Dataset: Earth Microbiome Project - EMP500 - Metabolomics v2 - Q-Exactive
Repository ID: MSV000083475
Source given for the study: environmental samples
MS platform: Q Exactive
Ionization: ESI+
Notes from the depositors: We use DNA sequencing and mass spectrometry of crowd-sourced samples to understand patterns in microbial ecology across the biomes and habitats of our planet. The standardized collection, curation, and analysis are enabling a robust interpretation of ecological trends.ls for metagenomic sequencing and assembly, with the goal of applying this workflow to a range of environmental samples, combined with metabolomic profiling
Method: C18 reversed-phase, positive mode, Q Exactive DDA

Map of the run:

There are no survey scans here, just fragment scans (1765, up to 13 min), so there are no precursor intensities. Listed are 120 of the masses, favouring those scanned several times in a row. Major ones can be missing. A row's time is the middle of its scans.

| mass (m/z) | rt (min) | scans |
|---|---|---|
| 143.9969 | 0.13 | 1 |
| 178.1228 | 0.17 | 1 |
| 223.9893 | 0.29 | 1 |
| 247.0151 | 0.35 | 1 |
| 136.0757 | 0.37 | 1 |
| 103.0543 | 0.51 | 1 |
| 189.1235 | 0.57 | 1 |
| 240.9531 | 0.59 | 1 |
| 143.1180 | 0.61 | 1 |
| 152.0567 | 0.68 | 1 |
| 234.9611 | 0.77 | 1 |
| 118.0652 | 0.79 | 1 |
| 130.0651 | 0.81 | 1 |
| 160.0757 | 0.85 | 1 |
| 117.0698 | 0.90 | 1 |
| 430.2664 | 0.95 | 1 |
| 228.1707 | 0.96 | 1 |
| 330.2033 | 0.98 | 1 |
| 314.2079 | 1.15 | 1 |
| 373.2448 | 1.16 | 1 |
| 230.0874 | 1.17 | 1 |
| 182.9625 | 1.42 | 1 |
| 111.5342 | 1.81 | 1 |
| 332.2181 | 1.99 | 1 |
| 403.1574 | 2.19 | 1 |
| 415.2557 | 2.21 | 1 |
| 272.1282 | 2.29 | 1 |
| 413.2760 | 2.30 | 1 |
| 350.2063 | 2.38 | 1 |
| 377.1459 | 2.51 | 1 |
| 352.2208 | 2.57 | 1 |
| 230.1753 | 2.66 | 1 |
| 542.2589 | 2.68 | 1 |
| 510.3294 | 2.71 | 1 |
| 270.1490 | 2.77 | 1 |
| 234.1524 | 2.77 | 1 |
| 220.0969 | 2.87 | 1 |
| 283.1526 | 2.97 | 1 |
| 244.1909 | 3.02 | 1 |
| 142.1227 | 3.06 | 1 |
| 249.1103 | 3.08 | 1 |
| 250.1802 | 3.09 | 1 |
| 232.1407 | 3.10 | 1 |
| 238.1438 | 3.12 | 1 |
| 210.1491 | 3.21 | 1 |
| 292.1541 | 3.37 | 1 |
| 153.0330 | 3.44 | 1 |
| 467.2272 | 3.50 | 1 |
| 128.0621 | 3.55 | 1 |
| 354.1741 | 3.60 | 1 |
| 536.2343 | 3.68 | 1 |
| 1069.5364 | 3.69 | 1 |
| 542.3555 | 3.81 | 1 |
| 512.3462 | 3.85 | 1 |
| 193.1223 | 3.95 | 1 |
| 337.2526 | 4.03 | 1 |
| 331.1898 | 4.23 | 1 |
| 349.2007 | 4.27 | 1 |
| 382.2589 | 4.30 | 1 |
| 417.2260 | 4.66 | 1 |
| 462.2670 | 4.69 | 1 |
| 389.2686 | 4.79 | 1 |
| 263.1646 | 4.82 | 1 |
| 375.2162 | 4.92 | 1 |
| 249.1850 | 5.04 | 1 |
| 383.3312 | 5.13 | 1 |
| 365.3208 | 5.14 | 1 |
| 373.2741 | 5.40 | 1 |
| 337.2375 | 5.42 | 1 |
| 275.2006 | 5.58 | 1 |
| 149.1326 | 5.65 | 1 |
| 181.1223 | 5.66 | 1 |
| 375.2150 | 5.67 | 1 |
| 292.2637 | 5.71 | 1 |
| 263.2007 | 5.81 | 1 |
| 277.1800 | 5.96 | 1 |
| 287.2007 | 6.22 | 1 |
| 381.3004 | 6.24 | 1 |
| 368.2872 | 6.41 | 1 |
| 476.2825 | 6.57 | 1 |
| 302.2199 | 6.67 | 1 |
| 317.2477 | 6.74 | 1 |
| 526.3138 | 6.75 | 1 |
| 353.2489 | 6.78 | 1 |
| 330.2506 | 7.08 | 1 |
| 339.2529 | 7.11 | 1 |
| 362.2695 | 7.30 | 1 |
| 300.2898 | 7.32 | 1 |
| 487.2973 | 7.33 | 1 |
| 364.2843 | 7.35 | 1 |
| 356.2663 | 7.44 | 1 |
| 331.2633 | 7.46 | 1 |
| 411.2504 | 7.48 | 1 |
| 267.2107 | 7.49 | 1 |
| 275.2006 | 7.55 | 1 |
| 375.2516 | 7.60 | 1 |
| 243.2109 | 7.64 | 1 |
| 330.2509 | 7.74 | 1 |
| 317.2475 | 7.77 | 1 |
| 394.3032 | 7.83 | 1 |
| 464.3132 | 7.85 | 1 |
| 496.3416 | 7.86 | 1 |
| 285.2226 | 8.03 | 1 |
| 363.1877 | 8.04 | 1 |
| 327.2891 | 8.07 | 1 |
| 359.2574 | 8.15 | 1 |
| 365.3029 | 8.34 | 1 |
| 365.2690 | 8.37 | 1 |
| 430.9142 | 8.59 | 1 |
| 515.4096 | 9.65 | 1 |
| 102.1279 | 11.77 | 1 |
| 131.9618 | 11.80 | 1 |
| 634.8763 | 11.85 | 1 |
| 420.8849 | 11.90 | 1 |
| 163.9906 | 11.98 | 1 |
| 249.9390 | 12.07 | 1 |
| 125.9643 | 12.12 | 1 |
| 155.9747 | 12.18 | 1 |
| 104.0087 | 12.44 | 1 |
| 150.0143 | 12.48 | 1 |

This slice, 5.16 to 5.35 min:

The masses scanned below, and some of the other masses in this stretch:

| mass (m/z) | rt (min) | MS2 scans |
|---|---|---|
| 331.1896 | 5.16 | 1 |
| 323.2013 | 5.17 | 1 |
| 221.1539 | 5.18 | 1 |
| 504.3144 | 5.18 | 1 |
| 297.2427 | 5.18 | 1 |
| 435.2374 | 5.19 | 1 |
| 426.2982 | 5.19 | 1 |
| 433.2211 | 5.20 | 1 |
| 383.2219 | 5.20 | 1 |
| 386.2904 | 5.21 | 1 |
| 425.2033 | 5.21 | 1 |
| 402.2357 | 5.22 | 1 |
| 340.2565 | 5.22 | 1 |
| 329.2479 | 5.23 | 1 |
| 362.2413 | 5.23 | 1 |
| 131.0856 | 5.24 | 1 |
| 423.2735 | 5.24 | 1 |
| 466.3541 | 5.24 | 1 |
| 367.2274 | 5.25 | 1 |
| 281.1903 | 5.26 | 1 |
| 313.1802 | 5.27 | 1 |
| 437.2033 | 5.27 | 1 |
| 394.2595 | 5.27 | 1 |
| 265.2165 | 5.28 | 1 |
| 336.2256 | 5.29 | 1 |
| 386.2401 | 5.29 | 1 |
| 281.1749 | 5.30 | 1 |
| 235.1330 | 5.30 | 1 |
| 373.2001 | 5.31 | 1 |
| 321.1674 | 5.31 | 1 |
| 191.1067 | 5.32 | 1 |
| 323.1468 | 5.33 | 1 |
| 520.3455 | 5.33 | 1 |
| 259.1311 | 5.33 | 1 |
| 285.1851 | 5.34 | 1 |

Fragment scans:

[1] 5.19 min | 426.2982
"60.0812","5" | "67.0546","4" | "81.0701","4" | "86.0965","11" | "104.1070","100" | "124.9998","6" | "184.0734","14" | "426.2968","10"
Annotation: Tentatively the lipid LPC O-12:0 (C20H44NO6P, [M+H]+).
Peak assignments:
- m/z 426.2968 precursor
- m/z 184.0734 C5H15NO4P+
- m/z 124.9998 C2H6O4P+
- m/z 104.1070 C5H14NO+
- m/z 86.0965 C5H12N+
- m/z 81.0701 C6H9+
- m/z 67.0546 C5H7+
- m/z 60.0812 C3H10N+

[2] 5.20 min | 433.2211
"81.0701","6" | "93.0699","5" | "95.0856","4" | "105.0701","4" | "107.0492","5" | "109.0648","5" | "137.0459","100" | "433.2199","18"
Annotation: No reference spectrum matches. Formula: undetermined. Low-mass fragments fit 137.0459 C5H5N4O+, 93.0699 C7H9+, 81.0701 C6H9+.

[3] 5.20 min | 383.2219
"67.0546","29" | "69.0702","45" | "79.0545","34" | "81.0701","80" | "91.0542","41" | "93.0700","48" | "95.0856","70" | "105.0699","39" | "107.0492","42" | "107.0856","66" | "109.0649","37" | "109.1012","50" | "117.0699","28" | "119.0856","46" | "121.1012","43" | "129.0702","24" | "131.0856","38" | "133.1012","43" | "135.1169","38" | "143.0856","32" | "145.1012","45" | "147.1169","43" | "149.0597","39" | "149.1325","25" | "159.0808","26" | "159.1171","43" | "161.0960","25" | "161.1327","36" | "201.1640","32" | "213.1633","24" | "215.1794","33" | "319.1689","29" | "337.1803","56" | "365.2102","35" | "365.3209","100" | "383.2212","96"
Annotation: The ion is C24H31O4+.
Peak assignments:
- m/z 383.2212 precursor
- m/z 365.2102 C24H29O3+ (loss of H2O)
- m/z 337.1803 C22H25O3+ (loss of C2H6O)
- m/z 319.1689 C22H23O2+
- m/z 215.1794 C16H23+
- m/z 213.1633 C16H21+
- m/z 201.1640 C15H21+
- m/z 161.1327 C12H17+
- m/z 161.0960 C11H13O+
- m/z 159.1171 C12H15+
- m/z 159.0808 C11H11O+
- m/z 149.1325 C11H17+
- m/z 149.0597 C9H9O2+
- m/z 147.1169 C11H15+
- m/z 145.1012 C11H13+
- m/z 143.0856 C11H11+
- m/z 135.1169 C10H15+
- m/z 129.0702 C10H9+
- m/z 121.1012 C9H13+
- m/z 119.0856 C9H11+
- m/z 117.0699 C9H9+
- m/z 109.1012 C8H13+
- m/z 109.0649 C7H9O+
- m/z 107.0856 C8H11+
- m/z 107.0492 C7H7O+
- m/z 105.0699 C8H9+
- m/z 95.0856 C7H11+
- m/z 93.0700 C7H9+
- m/z 91.0542 C7H7+
- m/z 81.0701 C6H9+
- m/z 79.0545 C6H7+
- m/z 69.0702 C5H9+
- m/z 67.0546 C5H7+

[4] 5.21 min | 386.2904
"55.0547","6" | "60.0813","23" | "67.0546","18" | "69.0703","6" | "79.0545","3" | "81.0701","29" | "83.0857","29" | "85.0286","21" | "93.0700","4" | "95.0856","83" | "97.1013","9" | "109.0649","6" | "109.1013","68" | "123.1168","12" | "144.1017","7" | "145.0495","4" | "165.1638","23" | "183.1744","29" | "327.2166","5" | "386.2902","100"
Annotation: The ion is C21H40NO5+.
Peak assignments:
- m/z 386.2902 precursor
- m/z 327.2166 C18H31O5+ (loss of C3H9N)
- m/z 183.1744 C12H23O+
- m/z 165.1638 C12H21+
- m/z 145.0495 C6H9O4+
- m/z 144.1017 C7H14NO2+
- m/z 123.1168 C9H15+
- m/z 109.1013 C8H13+
- m/z 109.0649 C7H9O+
- m/z 97.1013 C7H13+
- m/z 95.0856 C7H11+
- m/z 93.0700 C7H9+
- m/z 85.0286 C4H5O2+
- m/z 83.0857 C6H11+
- m/z 81.0701 C6H9+
- m/z 79.0545 C6H7+
- m/z 69.0703 C5H9+
- m/z 67.0546 C5H7+
- m/z 60.0813 C3H10N+
- m/z 55.0547 C4H7+

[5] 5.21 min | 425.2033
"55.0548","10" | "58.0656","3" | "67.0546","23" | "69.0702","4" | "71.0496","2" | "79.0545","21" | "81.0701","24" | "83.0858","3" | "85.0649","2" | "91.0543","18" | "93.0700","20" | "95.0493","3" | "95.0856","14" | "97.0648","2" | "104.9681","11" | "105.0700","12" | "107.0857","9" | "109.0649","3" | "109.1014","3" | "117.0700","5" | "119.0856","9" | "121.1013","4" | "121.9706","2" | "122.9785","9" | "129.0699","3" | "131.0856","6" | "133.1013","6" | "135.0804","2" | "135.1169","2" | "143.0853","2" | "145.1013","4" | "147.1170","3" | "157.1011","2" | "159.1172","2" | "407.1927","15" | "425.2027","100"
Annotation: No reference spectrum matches. Tentative formulas, best first: C19H29N4O7+ 0.78. If right, neutral C19H28N4O7, [M+H]+. If C19H29N4O7+: assigned ions: 407.1927 C19H27N4O6+, 159.1172 C12H15+, 157.1011 C12H13+, 147.1170 C11H15+, 145.1013 C11H13+, 143.0853 C11H11+, 135.1169 C10H15+, 135.0804 C9H11O+, 129.0699 C10H9+, 121.1013 C9H13+, 119.0856 C9H11+, 117.0700 C9H9+, 109.1014 C8H13+, 109.0649 C7H9O+, 107.0857 C8H11+, 105.0700 C8H9+, 97.0648 C6H9O+, 95.0856 C7H11+, 95.0493 C6H7O+, 93.0700 C7H9+, 91.0543 C7H7+, 85.0649 C5H9O+, 83.0858 C6H11+, 81.0701 C6H9+, 79.0545 C6H7+, 71.0496 C4H7O+, 69.0702 C5H9+, 67.0546 C5H7+, 58.0656 C3H8N+, 55.0548 C4H7+. Neutral losses: H2O to 407.1927.

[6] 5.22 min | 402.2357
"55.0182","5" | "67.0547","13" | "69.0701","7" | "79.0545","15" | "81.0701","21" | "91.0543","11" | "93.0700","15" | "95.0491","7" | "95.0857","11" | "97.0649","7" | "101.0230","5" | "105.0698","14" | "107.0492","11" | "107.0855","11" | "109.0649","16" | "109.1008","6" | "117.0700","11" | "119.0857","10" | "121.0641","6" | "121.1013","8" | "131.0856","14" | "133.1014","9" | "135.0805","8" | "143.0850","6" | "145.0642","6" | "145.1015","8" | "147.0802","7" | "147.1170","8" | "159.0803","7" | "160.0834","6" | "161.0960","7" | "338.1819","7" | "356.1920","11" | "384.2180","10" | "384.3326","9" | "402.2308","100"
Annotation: The ion is C24H33O5+. What was isolated is the M+1 isotope of that ion.

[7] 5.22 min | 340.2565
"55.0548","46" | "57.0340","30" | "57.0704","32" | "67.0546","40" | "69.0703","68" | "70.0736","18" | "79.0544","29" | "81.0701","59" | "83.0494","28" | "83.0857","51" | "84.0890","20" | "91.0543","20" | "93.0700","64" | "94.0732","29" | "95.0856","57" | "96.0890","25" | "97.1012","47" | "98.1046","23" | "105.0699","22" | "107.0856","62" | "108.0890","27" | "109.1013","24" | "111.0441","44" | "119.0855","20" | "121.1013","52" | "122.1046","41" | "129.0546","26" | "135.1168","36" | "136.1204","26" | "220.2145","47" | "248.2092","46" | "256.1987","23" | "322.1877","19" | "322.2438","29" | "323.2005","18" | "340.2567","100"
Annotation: Best ion formula, uncertain: C20H35O4+. What was isolated is the M+1 isotope of that ion.

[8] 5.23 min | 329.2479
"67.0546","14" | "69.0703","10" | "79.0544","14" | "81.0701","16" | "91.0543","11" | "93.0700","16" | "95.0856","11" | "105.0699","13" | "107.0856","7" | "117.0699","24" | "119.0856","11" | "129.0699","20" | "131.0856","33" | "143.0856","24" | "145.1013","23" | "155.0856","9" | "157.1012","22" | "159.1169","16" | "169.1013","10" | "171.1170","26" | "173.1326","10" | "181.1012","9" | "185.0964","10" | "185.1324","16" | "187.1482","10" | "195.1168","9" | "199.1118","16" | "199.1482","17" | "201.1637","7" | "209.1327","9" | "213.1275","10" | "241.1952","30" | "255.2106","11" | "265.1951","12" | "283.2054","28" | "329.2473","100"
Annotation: Probably FA 22:5;O, C22H34O3, as [M+H-H2O]+.
Peak assignments:
- m/z 329.2473 precursor
- m/z 283.2054 C20H27O+ (loss of C2H6O)
- m/z 265.1951 C20H25+
- m/z 255.2106 C19H27+ (loss of C3H6O2)
- m/z 241.1952 C18H25+ (loss of C4H8O2)
- m/z 213.1275 C15H17O+
- m/z 201.1637 C15H21+
- m/z 199.1482 C15H19+
- m/z 199.1118 C14H15O+
- m/z 187.1482 C14H19+
- m/z 185.1324 C14H17+
- m/z 185.0964 C13H13O+
- m/z 173.1326 C13H17+
- m/z 171.1170 C13H15+
- m/z 169.1013 C13H13+
- m/z 159.1169 C12H15+
- m/z 157.1012 C12H13+
- m/z 155.0856 C12H11+
- m/z 145.1013 C11H13+
- m/z 143.0856 C11H11+
- m/z 129.0699 C10H9+
- m/z 119.0856 C9H11+
- m/z 117.0699 C9H9+
- m/z 107.0856 C8H11+
- m/z 105.0699 C8H9+
- m/z 95.0856 C7H11+
- m/z 93.0700 C7H9+
- m/z 91.0543 C7H7+
- m/z 81.0701 C6H9+
- m/z 79.0544 C6H7+
- m/z 69.0703 C5H9+
- m/z 67.0546 C5H7+

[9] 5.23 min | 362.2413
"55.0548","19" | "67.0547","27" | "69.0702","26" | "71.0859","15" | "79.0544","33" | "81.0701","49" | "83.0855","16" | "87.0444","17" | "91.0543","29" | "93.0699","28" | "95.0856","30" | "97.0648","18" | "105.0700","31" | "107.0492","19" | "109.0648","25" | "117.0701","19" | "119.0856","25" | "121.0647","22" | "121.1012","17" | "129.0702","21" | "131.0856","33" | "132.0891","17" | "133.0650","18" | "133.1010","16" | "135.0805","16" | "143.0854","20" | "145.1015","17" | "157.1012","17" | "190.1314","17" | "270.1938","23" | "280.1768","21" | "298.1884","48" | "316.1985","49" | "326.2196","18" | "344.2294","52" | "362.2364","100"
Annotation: The ion is C22H33O4+. What was isolated is the M+1 isotope of that ion.

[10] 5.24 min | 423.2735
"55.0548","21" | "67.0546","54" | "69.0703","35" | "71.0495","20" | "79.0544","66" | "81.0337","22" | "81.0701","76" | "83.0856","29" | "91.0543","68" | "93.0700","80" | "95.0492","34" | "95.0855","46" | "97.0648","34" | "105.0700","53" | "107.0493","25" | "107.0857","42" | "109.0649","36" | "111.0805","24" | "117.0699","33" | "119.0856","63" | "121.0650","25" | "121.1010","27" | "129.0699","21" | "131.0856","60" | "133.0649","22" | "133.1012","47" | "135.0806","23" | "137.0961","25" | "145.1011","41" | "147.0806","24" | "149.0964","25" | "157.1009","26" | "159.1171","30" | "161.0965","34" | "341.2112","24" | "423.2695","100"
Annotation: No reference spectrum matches. Tentative formulas, best first: C24H39O6+ 0.65. If C24H39O6+: fragments: 341.2112 C22H29O3+, 161.0965 C11H13O+, 159.1171 C12H15+, 157.1009 C12H13+, 149.0964 C10H13O+, 147.0806 C10H11O+, 145.1011 C11H13+, 137.0961 C9H13O+, 135.0806 C9H11O+, 133.0649 C9H9O+, 129.0699 C10H9+, 121.1010 C9H13+, 121.0650 C8H9O+, 119.0856 C9H11+, 117.0699 C9H9+, 111.0805 C7H11O+, 109.0649 C7H9O+, 107.0857 C8H11+, 107.0493 C7H7O+, 105.0700 C8H9+, 97.0648 C6H9O+, 95.0855 C7H11+, 95.0492 C6H7O+, 93.0700 C7H9+, 91.0543 C7H7+, 83.0856 C6H11+, 81.0701 C6H9+, 81.0337 C5H5O+, 79.0544 C6H7+, 71.0495 C4H7O+, 69.0703 C5H9+, 67.0546 C5H7+, 55.0548 C4H7+.

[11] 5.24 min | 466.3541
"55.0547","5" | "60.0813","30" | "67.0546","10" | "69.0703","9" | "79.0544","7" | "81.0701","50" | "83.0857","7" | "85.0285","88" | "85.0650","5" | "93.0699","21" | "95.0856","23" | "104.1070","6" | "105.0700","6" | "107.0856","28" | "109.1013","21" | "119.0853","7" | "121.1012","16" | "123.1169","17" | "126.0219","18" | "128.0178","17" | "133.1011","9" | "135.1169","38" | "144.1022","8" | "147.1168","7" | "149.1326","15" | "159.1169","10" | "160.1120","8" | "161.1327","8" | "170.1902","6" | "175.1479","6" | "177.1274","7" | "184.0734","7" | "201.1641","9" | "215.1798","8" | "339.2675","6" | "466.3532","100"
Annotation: [M+H]+ of CAR 20:3;O, C27H47NO5 (rule-based lipid annotation).
Peak assignments:
- m/z 466.3532 precursor
- m/z 339.2675 C24H35O+
- m/z 215.1798 C16H23+
- m/z 201.1641 C15H21+
- m/z 177.1274 C12H17O+
- m/z 175.1479 C13H19+
- m/z 170.1902 C11H24N+
- m/z 161.1327 C12H17+
- m/z 160.1120 C11H14N+
- m/z 159.1169 C12H15+
- m/z 149.1326 C11H17+
- m/z 147.1168 C11H15+
- m/z 144.1022 C7H14NO2+
- m/z 135.1169 C10H15+
- m/z 123.1169 C9H15+
- m/z 121.1012 C9H13+
- m/z 119.0853 C9H11+
- m/z 109.1013 C8H13+
- m/z 107.0856 C8H11+
- m/z 105.0700 C8H9+
- m/z 104.1070 C5H14NO+
- m/z 95.0856 C7H11+
- m/z 93.0699 C7H9+
- m/z 85.0650 C5H9O+
- m/z 85.0285 C4H5O2+
- m/z 83.0857 C6H11+
- m/z 81.0701 C6H9+
- m/z 79.0544 C6H7+
- m/z 69.0703 C5H9+
- m/z 67.0546 C5H7+
- m/z 60.0813 C3H10N+
- m/z 55.0547 C4H7+

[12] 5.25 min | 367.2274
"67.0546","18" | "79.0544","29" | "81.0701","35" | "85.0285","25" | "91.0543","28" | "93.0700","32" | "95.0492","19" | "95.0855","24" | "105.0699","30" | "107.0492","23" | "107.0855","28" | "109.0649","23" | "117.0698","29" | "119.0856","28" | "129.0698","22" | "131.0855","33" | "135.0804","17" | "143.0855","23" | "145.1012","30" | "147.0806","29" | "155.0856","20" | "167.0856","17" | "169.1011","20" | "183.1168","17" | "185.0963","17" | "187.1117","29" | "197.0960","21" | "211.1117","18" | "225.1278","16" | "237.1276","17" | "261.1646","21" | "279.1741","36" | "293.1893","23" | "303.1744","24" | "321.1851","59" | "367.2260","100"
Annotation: The ion is C24H31O3+.
Peak assignments:
- m/z 367.2260 precursor
- m/z 321.1851 C22H25O2+ (loss of C2H6O)
- m/z 303.1744 C22H23O+
- m/z 293.1893 C21H25O+ (loss of C3H6O2)
- m/z 279.1741 C20H23O+ (loss of C4H8O2)
- m/z 261.1646 C20H21+
- m/z 237.1276 C17H17O+
- m/z 225.1278 C16H17O+
- m/z 211.1117 C15H15O+
- m/z 197.0960 C14H13O+
- m/z 187.1117 C13H15O+
- m/z 185.0963 C13H13O+
- m/z 183.1168 C14H15+
- m/z 169.1011 C13H13+
- m/z 167.0856 C13H11+
- m/z 155.0856 C12H11+
- m/z 147.0806 C10H11O+
- m/z 145.1012 C11H13+
- m/z 143.0855 C11H11+
- m/z 135.0804 C9H11O+
- m/z 129.0698 C10H9+
- m/z 119.0856 C9H11+
- m/z 117.0698 C9H9+
- m/z 109.0649 C7H9O+
- m/z 107.0855 C8H11+
- m/z 107.0492 C7H7O+
- m/z 105.0699 C8H9+
- m/z 95.0855 C7H11+
- m/z 95.0492 C6H7O+
- m/z 93.0700 C7H9+
- m/z 91.0543 C7H7+
- m/z 85.0285 C4H5O2+
- m/z 81.0701 C6H9+
- m/z 79.0544 C6H7+
- m/z 67.0546 C5H7+

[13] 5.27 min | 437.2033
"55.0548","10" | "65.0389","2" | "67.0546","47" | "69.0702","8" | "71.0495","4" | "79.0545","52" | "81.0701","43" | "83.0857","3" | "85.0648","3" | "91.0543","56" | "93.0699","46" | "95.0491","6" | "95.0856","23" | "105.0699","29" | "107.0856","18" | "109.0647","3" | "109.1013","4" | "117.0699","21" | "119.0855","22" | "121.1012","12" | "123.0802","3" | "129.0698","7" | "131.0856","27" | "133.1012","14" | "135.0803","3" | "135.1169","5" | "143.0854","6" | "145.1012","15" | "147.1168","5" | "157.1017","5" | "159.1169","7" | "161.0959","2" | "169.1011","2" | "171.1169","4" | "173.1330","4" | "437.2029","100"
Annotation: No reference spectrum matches. Tentative formulas, best first: C19H33O11+ 0.45. Low-mass fragments fit 173.1330 C13H17+, 171.1169 C13H15+, 159.1169 C12H15+, 157.1017 C12H13+, 147.1168 C11H15+, 145.1012 C11H13+, 143.0854 C11H11+, 135.1169 C10H15+, 129.0698 C10H9+, 121.1012 C9H13+, 119.0855 C9H11+, 117.0699 C9H9+, 109.1013 C8H13+, 109.0647 C7H9O+, 107.0856 C8H11+, 105.0699 C8H9+, 95.0856 C7H11+, 95.0491 C6H7O+, 93.0699 C7H9+, 91.0543 C7H7+, 83.0857 C6H11+, 81.0701 C6H9+, 79.0545 C6H7+, 71.0495 C4H7O+, 69.0702 C5H9+, 67.0546 C5H7+, 55.0548 C4H7+. Commonly read as 91.0543 (benzyl or tropylium), though other structures fit.

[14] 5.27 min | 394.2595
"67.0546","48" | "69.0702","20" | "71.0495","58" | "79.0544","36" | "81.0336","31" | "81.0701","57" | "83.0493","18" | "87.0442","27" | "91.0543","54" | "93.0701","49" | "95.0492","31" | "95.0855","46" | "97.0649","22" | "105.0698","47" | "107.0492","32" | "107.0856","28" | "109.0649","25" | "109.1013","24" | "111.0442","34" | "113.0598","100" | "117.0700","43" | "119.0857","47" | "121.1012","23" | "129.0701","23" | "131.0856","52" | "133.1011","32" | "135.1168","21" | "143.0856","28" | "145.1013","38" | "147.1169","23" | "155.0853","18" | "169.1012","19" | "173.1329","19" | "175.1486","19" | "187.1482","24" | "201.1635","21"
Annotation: Level 3: related to the [M+NH4]+ ion of 7-hydroxy-1,4a-dimethyl-9-oxo-7-propan-2-yl-2,3,4,4b,5,6,10,10a-octahydrophenanthrene-1-carboxylic acid, CC(C)C1(O)C=C2C(=O)CC3C(C)(C(=O)O)CCCC3(C)C2CC1, with +C2H2O (+42.0106 Da). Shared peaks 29, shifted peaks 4. Ion C22H36NO5+, neutral C22H32O5. Treat the relationship as a lead only.
Peak assignments:
- m/z 173.1329 C13H17+
- m/z 169.1012 C13H13+
- m/z 155.0853 C12H11+
- m/z 147.1169 C11H15+
- m/z 145.1013 C11H13+
- m/z 143.0856 C11H11+
- m/z 129.0701 C10H9+
- m/z 121.1012 C9H13+
- m/z 119.0857 C9H11+
- m/z 117.0700 C9H9+
- m/z 113.0598 C6H9O2+
- m/z 111.0442 C6H7O2+
- m/z 109.1013 C8H13+
- m/z 109.0649 C7H9O+
- m/z 107.0856 C8H11+
- m/z 107.0492 C7H7O+
- m/z 105.0698 C8H9+
- m/z 97.0649 C6H9O+
- m/z 95.0855 C7H11+
- m/z 95.0492 C6H7O+
- m/z 93.0701 C7H9+
- m/z 91.0543 C7H7+
- m/z 81.0701 C6H9+
- m/z 79.0544 C6H7+
- m/z 71.0495 C4H7O+
- m/z 69.0702 C5H9+
- m/z 67.0546 C5H7+

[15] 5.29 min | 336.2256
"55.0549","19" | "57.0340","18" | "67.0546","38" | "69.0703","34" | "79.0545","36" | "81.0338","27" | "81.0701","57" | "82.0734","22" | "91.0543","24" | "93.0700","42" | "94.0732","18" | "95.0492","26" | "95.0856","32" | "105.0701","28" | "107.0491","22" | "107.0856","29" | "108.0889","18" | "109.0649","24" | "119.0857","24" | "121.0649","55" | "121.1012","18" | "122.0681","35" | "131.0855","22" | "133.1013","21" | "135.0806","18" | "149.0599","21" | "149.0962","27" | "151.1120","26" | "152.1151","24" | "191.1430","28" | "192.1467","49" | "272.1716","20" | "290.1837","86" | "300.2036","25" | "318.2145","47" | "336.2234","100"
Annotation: Likely formula C20H30O4 ([M+H]+, ion C20H31O4+). What was isolated is the M+1 isotope of that ion.

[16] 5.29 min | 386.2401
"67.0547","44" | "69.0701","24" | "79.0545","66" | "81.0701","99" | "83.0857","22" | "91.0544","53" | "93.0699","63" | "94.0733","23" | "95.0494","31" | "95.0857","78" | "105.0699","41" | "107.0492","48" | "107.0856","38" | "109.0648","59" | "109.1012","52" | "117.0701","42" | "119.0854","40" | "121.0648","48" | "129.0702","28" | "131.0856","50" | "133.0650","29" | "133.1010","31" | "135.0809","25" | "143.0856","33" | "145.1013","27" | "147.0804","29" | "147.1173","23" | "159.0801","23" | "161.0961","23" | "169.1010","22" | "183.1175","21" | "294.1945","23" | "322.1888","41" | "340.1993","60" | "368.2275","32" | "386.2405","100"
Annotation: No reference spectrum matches. Formula: undetermined. Neutral losses: C2H6O to 340.1993. Low-mass fragments fit 169.1010 C13H13+, 159.0801 C11H11O+, 147.1173 C11H15+, 145.1013 C11H13+, 143.0856 C11H11+, 135.0809 C9H11O+, 129.0702 C10H9+, 121.0648 C8H9O+, 119.0854 C9H11+, 117.0701 C9H9+, 109.1012 C8H13+, 109.0648 C7H9O+, 107.0856 C8H11+, 107.0492 C7H7O+, 105.0699 C8H9+, 95.0857 C7H11+, 95.0494 C6H7O+, 93.0699 C7H9+, 91.0544 C7H7+, 83.0857 C6H11+, 81.0701 C6H9+, 79.0545 C6H7+, 69.0701 C5H9+, 67.0547 C5H7+. Commonly read as 91.0544 (benzyl or tropylium), though other structures fit.

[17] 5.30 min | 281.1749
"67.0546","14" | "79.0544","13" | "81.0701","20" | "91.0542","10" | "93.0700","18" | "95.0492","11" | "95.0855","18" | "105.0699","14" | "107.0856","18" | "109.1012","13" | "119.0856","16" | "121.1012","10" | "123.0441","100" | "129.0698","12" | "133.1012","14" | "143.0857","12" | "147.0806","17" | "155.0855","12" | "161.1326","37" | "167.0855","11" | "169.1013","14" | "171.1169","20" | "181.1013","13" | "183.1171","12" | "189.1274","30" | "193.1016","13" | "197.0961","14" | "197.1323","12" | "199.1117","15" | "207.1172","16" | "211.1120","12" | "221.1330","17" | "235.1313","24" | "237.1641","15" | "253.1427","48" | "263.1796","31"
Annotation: [M+H]+ of C16H24O4; best candidate, uncertain: CC1CCCC=CC2CC(O)CC2C(O)C=CC(=O)O1.
Peak assignments:
- m/z 253.1427 C14H21O4+ (loss of C2H4)
- m/z 211.1120 C15H15O+
- m/z 199.1117 C14H15O+
- m/z 197.1323 C15H17+
- m/z 197.0961 C14H13O+
- m/z 193.1016 C15H13+
- m/z 189.1274 C13H17O+ (loss of C3H8O3)
- m/z 183.1171 C14H15+
- m/z 181.1013 C14H13+
- m/z 171.1169 C13H15+
- m/z 169.1013 C13H13+
- m/z 167.0855 C13H11+
- m/z 161.1326 C12H17+
- m/z 147.0806 C10H11O+
- m/z 143.0857 C11H11+
- m/z 129.0698 C10H9+
- m/z 123.0441 C7H7O2+
- m/z 121.1012 C9H13+
- m/z 119.0856 C9H11+
- m/z 109.1012 C8H13+
- m/z 107.0856 C8H11+
- m/z 105.0699 C8H9+
- m/z 95.0855 C7H11+
- m/z 95.0492 C6H7O+
- m/z 93.0700 C7H9+
- m/z 91.0542 C7H7+
- m/z 81.0701 C6H9+
- m/z 79.0544 C6H7+
- m/z 67.0546 C5H7+
Candidates for C16H24O4 [M+H]+, with the chance of each:
- CC1CCCC=CC2CC(O)CC2C(O)C=CC(=O)O1: 66%
- not listed: 34%

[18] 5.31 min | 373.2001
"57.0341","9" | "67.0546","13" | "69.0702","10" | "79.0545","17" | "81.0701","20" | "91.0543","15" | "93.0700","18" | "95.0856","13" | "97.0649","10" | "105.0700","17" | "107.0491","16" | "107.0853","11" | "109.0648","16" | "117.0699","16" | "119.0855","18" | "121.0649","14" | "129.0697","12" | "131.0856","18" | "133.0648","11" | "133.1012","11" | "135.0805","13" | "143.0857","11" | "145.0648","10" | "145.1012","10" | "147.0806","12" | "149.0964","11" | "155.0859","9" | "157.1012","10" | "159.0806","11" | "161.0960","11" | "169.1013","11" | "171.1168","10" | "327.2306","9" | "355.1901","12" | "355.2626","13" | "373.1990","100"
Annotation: The ion is C22H29O5+.
Peak assignments:
- m/z 373.1990 precursor
- m/z 355.1901 C22H27O4+ (loss of H2O)
- m/z 171.1168 C13H15+
- m/z 169.1013 C13H13+
- m/z 161.0960 C11H13O+
- m/z 159.0806 C11H11O+
- m/z 157.1012 C12H13+
- m/z 155.0859 C12H11+
- m/z 149.0964 C10H13O+
- m/z 147.0806 C10H11O+
- m/z 145.1012 C11H13+
- m/z 145.0648 C10H9O+
- m/z 143.0857 C11H11+
- m/z 135.0805 C9H11O+
- m/z 133.0648 C9H9O+
- m/z 129.0697 C10H9+
- m/z 121.0649 C8H9O+
- m/z 119.0855 C9H11+
- m/z 117.0699 C9H9+
- m/z 109.0648 C7H9O+
- m/z 107.0853 C8H11+
- m/z 107.0491 C7H7O+
- m/z 105.0700 C8H9+
- m/z 97.0649 C6H9O+
- m/z 95.0856 C7H11+
- m/z 93.0700 C7H9+
- m/z 91.0543 C7H7+
- m/z 81.0701 C6H9+
- m/z 79.0545 C6H7+
- m/z 69.0702 C5H9+
- m/z 67.0546 C5H7+
- m/z 57.0341 C3H5O+

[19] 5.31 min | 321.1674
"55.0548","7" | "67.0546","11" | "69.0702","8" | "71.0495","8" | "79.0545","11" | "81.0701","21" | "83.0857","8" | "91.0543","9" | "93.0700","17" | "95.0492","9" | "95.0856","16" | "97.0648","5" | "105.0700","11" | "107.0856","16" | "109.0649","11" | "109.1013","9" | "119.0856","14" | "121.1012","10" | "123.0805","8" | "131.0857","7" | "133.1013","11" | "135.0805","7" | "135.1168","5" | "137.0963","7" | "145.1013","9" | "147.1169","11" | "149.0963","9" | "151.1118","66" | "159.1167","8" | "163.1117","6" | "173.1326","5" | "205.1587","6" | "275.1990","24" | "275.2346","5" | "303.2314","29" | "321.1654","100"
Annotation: The ion is C16H26NaO5+. This ion alone may not settle the call.
Peak assignments:
- m/z 321.1654 precursor
- m/z 205.1587 C14H21O+
- m/z 173.1326 C13H17+
- m/z 163.1117 C11H15O+
- m/z 159.1167 C12H15+
- m/z 151.1118 C10H15O+
- m/z 149.0963 C10H13O+
- m/z 147.1169 C11H15+
- m/z 145.1013 C11H13+
- m/z 137.0963 C9H13O+
- m/z 135.1168 C10H15+
- m/z 135.0805 C9H11O+
- m/z 123.0805 C8H11O+
- m/z 121.1012 C9H13+
- m/z 119.0856 C9H11+
- m/z 109.1013 C8H13+
- m/z 109.0649 C7H9O+
- m/z 107.0856 C8H11+
- m/z 105.0700 C8H9+
- m/z 97.0648 C6H9O+
- m/z 95.0856 C7H11+
- m/z 95.0492 C6H7O+
- m/z 93.0700 C7H9+
- m/z 91.0543 C7H7+
- m/z 83.0857 C6H11+
- m/z 81.0701 C6H9+
- m/z 79.0545 C6H7+
- m/z 71.0495 C4H7O+
- m/z 69.0702 C5H9+
- m/z 67.0546 C5H7+
- m/z 55.0548 C4H7+

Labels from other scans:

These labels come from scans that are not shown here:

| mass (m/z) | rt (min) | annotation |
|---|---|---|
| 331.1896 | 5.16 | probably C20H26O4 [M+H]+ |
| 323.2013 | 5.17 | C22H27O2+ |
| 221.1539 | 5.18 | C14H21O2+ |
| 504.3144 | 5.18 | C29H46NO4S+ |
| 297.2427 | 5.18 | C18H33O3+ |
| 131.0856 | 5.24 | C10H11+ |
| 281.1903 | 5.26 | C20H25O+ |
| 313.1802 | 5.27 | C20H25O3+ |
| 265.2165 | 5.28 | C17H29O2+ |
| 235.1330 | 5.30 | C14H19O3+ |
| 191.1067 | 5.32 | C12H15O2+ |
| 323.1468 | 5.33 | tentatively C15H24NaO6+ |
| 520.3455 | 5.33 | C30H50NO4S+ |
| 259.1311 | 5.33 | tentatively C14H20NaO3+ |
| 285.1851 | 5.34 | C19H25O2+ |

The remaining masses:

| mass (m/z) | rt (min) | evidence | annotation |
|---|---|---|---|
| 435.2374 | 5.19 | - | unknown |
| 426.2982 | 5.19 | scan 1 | tentatively LPC O-12:0, C20H44NO6P [M+H]+, often an added standard |
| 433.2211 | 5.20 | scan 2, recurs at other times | unknown (perhaps background, or a peak's tail) |
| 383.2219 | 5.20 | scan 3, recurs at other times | C24H31O4+ (perhaps background, or a peak's tail) |
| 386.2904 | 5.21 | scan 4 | C21H40NO5+ |
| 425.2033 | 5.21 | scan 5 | unknown |
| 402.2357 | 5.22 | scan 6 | perhaps an isotope peak of C24H33O5+ |
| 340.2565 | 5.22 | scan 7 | perhaps an isotope peak of C20H35O4+ |
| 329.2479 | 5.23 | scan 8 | likely FA 22:5;O, C22H34O3 [M+H-H2O]+ |
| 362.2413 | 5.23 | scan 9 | perhaps an isotope peak of C22H33O4+ |
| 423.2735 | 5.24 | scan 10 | unknown |
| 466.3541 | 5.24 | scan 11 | CAR 20:3;O, C27H47NO5 [M+H]+ |
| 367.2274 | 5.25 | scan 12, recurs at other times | C24H31O3+ (perhaps background, or a peak's tail) |
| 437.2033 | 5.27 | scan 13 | unknown |
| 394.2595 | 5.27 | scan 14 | probably C22H32O5 [M+NH4]+ |
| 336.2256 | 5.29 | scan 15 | perhaps an isotope peak of C20H31O4+ |
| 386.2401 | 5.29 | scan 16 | unknown |
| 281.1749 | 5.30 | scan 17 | tentatively CC1CCCC=CC2CC(O)CC2C(O)C=CC(=O)O1, C16H24O4 [M+H]+ |
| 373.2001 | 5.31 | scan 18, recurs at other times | C22H29O5+ (perhaps background, or a peak's tail) |
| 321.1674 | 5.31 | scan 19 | probably C16H26NaO5+ |